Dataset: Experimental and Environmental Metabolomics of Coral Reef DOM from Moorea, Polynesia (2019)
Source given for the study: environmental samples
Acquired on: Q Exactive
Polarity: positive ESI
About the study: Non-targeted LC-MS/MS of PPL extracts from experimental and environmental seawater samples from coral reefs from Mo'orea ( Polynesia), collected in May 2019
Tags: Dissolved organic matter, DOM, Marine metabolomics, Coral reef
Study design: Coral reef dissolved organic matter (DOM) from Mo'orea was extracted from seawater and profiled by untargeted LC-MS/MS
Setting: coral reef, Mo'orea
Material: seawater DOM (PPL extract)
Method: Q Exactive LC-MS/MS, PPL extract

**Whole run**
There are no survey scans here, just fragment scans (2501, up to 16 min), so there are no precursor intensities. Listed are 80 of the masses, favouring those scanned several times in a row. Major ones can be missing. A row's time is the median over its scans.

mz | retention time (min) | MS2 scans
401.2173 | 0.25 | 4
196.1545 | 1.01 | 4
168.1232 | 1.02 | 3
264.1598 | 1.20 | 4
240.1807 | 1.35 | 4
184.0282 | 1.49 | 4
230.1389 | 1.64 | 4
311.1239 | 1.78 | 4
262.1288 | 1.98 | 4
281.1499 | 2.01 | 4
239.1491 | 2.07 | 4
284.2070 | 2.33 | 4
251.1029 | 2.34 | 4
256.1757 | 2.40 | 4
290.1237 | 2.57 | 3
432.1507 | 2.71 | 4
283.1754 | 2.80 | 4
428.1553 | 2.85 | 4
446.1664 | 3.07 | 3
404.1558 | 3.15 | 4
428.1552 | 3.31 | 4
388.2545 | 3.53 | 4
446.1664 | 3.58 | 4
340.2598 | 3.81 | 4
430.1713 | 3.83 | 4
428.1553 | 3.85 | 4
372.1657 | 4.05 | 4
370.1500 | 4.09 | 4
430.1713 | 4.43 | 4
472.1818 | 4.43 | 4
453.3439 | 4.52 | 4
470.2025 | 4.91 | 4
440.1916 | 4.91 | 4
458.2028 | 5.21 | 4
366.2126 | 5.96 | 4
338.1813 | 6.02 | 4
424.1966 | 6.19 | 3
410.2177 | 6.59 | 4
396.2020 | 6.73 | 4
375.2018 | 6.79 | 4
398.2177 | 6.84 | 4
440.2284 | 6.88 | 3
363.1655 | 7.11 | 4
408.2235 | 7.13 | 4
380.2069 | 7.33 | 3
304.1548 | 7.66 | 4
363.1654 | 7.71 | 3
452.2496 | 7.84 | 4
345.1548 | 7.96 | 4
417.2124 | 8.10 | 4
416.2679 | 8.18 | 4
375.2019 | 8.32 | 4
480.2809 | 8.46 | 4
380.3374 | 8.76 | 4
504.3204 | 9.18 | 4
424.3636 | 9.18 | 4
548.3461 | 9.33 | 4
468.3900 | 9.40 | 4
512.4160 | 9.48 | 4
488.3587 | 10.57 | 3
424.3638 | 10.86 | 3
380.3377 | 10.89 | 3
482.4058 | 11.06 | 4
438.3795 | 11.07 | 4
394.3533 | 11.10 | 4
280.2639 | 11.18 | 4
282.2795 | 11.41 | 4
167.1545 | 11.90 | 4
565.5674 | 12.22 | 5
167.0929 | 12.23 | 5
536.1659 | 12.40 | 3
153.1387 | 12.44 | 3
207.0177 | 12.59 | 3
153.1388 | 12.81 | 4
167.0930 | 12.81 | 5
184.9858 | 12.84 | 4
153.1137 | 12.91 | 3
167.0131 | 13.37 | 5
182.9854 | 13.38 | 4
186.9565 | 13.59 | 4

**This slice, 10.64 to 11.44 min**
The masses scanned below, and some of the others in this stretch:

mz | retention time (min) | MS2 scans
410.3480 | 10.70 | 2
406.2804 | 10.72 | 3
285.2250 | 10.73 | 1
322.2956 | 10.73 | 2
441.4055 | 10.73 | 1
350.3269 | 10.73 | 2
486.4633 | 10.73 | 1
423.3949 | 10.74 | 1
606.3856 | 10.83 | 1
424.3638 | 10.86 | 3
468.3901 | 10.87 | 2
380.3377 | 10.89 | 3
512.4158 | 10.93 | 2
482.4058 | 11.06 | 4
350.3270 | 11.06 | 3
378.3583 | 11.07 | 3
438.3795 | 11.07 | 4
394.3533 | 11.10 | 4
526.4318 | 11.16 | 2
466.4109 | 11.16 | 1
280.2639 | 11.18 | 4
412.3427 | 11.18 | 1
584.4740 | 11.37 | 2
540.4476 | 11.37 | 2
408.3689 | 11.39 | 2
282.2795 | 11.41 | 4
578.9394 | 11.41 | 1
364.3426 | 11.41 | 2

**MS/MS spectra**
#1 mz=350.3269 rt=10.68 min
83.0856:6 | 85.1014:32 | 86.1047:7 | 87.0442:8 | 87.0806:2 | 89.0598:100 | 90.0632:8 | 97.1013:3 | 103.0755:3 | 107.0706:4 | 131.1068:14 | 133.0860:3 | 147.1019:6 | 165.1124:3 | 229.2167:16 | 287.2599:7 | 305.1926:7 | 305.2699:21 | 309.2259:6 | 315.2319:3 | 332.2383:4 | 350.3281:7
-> C19H44NO4+; most likely C19H40O4 as [M+NH4]+. No structure assigned.
Peaks:
83.0856: C6H11+
85.1014: C6H13+
87.0442: C4H7O2+
131.1068: C7H15O2+
147.1019: C7H15O3+
305.2699: C17H37O4+ loss of C2H7N
350.3281: C19H44NO4+ precursor

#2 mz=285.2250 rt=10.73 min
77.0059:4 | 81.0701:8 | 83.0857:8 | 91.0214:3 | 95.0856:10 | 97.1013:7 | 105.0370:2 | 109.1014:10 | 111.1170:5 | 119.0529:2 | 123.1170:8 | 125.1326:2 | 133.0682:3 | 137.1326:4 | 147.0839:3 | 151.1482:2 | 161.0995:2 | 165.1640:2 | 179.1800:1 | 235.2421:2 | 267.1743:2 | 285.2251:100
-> C17H33OS+; most likely C17H32OS as [M+H]+. No structure assigned.
Peaks:
77.0059: C2H5OS+
81.0701: C6H9+
83.0857: C6H11+
91.0214: C3H7OS+
95.0856: C7H11+
97.1013: C7H13+
105.0370: C4H9OS+
109.1014: C8H13+
111.1170: C8H15+
119.0529: C5H11OS+
123.1170: C9H15+
125.1326: C9H17+
133.0682: C6H13OS+
137.1326: C10H17+
147.0839: C7H15OS+
151.1482: C11H19+
161.0995: C8H17OS+
165.1640: C12H21+
179.1800: C13H23+
235.2421: C17H31+ loss of H2OS
285.2251: C17H33OS+ precursor

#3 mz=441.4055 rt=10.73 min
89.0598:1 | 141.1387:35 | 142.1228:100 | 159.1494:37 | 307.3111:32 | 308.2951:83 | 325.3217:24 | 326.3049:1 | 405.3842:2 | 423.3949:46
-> Tentatively N-[2-(hexanoylamino)ethyl]-12-hydroxyoctadecanamide, CCCCCCC(O)CCCCCCCCCCC(=O)NCCNC(=O)CCCCC or a related isomer (C26H52N2O3, [M+H]+). Class: Fatty Acyls.
Peaks:
141.1387: C8H17N2+
142.1228: C8H16NO+
159.1494: C8H19N2O+
307.3111: C20H39N2+
308.2951: C20H38NO+
325.3217: C20H41N2O+
423.3949: C26H51N2O2+ loss of H2O

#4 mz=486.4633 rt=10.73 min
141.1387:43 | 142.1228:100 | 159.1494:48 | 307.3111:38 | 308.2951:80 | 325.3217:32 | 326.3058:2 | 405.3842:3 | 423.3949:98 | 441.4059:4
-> By mass alone: 159.1494 C8H19N2O+, 142.1228 C8H16NO+, 141.1387 C8H17N2+. No formula scored well. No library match.

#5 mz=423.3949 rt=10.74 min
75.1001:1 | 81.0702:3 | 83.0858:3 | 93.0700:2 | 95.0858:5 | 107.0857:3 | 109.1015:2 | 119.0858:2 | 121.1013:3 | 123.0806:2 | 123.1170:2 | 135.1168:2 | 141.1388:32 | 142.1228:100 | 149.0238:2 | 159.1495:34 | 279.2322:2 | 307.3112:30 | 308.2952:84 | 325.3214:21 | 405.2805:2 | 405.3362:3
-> Comes out with scan 3, and together they fit one molecule, C26H52N2O3, as [M+H]+ there and [M+H-H2O]+ here. That would make the ion C26H51N2O2+.
Peaks:
95.0858: C7H11+
141.1388: C8H17N2+
142.1228: C8H16NO+
159.1495: C8H19N2O+
307.3112: C20H39N2+
308.2952: C20H38NO+
325.3214: C20H41N2O+ loss of C6H10O

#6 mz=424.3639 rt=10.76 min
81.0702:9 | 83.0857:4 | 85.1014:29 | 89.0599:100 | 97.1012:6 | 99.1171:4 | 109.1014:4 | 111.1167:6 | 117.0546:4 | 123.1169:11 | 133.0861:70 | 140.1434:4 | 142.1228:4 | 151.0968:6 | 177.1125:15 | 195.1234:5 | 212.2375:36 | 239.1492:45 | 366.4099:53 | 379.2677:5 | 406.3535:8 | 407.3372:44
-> Ion formula C22H50NO6+; adduct and structure open. Class: Organooxygen compounds.
Peaks:
81.0702: C6H9+
83.0857: C6H11+
85.1014: C6H13+
97.1012: C7H13+
111.1167: C8H15+
117.0546: C5H9O3+
123.1169: C9H15+
151.0968: C6H15O4+
195.1234: C8H19O5+
212.2375: C14H30N+
239.1492: C10H23O6+
406.3535: C22H48NO5+ loss of H2O
407.3372: C22H47O6+ loss of NH3

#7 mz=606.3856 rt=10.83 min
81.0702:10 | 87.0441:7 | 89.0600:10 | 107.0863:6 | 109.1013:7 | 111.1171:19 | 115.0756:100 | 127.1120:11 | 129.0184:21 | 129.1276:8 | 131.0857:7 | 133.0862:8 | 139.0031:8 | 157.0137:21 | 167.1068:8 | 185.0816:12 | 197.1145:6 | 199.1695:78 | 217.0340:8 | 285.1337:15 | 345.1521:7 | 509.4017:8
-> Tentative composition C30H56NO11+.
Peaks:
81.0702: C6H9+
87.0441: C4H7O2+
89.0600: C4H9O2+
107.0863: C8H11+
109.1013: C8H13+
111.1171: C8H15+
115.0756: C6H11O2+
127.1120: C8H15O+
129.0184: C5H5O4+
129.1276: C8H17O+
131.0857: C10H11+
133.0862: C6H13O3+
157.0137: C6H5O5+
167.1068: C10H15O2+
185.0816: C9H13O4+
199.1695: C12H23O2+
217.0340: C8H9O7+
285.1337: C14H21O6+

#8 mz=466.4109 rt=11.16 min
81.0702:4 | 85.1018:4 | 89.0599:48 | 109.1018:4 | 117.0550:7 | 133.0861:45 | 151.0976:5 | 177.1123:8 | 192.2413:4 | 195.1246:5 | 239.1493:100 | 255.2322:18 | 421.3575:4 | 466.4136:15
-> C25H56NO6+; most likely C25H52O6 as [M+NH4]+. No structure assigned. Class: Organooxygen compounds.
Candidates for C25H52O6 [M+NH4]+, with the chance of each:
CCCCCCCCCCCCCCCOCCOCCOCCOCCOCCO 0.44
none of these 0.56
Peaks:
81.0702: C6H9+
117.0550: C5H9O3+
151.0976: C6H15O4+
239.1493: C10H23O6+
255.2322: C16H31O2+
466.4136: C25H56NO6+ precursor

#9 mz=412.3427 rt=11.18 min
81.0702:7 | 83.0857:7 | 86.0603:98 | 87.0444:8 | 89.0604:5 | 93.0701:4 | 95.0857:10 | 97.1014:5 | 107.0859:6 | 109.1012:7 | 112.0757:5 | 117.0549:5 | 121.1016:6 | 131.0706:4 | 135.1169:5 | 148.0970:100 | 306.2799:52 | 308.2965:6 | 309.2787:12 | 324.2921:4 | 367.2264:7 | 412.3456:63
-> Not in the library, but it fragments like FA 18:1 amide of gamma-aminobutyric acid offset by +44.0262 = +C2H4O. (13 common, 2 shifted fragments) Likely C24H45NO4, observed as [M+H]+. The formula is firmer than the structure.
Peaks:
81.0702: C6H9+
83.0857: C6H11+
86.0603: C4H8NO+
87.0444: C4H7O2+
93.0701: C7H9+
95.0857: C7H11+
97.1014: C7H13+
107.0859: C8H11+
109.1012: C8H13+
121.1016: C9H13+
131.0706: C6H11O3+
135.1169: C10H15+
148.0970: C6H14NO3+
309.2787: C20H37O2+
412.3456: C24H46NO4+ precursor

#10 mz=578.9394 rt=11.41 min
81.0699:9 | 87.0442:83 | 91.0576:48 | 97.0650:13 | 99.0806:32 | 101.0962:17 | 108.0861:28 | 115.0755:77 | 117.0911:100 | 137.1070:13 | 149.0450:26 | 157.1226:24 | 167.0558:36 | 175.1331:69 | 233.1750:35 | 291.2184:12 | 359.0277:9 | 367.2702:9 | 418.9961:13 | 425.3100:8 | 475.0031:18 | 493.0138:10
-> By mass alone: 157.1226 C9H17O2+, 149.0450 C5H9O5+, 137.1070 C8H13N2+, 117.0911 C6H13O2+, 115.0755 C6H11O2+, 101.0962 C6H13O+, 99.0806 C6H11O+, 97.0650 C6H9O+, 87.0442 C4H7O2+, 81.0699 C6H9+. No formula scored well. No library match.

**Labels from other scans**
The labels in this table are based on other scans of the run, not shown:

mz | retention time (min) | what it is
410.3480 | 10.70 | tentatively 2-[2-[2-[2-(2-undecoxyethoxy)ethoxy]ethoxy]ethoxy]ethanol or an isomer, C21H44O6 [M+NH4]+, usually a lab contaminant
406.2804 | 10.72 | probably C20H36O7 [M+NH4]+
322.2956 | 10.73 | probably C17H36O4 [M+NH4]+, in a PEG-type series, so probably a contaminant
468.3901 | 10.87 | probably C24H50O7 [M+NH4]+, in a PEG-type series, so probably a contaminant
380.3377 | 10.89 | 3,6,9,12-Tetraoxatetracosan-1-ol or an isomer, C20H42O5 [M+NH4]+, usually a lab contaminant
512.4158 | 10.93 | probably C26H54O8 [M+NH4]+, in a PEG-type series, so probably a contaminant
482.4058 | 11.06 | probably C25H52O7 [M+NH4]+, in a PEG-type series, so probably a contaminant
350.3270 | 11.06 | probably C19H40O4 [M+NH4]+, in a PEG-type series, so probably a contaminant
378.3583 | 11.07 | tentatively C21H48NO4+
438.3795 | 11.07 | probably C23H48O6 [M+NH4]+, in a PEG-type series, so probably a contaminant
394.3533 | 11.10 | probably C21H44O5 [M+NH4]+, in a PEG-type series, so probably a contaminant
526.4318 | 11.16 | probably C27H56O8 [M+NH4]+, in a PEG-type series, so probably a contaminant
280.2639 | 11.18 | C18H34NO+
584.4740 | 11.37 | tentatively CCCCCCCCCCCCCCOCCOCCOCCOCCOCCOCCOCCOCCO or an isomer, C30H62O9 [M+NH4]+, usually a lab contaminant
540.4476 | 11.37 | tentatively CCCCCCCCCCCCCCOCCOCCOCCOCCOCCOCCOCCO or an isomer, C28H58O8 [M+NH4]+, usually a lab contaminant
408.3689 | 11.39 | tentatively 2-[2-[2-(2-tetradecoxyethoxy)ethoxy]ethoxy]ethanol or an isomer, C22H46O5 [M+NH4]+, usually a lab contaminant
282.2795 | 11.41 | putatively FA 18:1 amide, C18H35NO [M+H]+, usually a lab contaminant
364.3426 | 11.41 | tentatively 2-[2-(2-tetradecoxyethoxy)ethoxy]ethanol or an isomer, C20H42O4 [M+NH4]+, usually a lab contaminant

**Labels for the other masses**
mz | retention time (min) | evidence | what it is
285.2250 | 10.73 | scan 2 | probably C17H32OS [M+H]+
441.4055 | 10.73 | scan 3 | tentatively N-[2-(hexanoylamino)ethyl]-12-hydroxyoctadecanamide or an isomer, C26H52N2O3 [M+H]+
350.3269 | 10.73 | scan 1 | probably C19H40O4 [M+NH4]+, in a PEG-type series, so probably a contaminant
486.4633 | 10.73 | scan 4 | no label
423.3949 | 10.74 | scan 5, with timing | probably [M+H-H2O]+ of the molecule that gives 441.4055 (C26H52N2O3)
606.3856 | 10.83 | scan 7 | tentatively C30H56NO11+
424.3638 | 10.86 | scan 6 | C22H50NO6+, in a PEG-type series, so probably a contaminant
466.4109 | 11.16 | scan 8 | probably C25H52O6 [M+NH4]+
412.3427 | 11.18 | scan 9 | probably C24H45NO4 [M+H]+
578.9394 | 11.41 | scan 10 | no label

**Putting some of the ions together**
- At 10.73 min, 2 masses probably come from one molecule, tentatively N-[2-(hexanoylamino)ethyl]-12-hydroxyoctadecanamide or an isomer (C26H52N2O3): 441.4055 [M+H]+ and 423.3949 [M+H-H2O]+.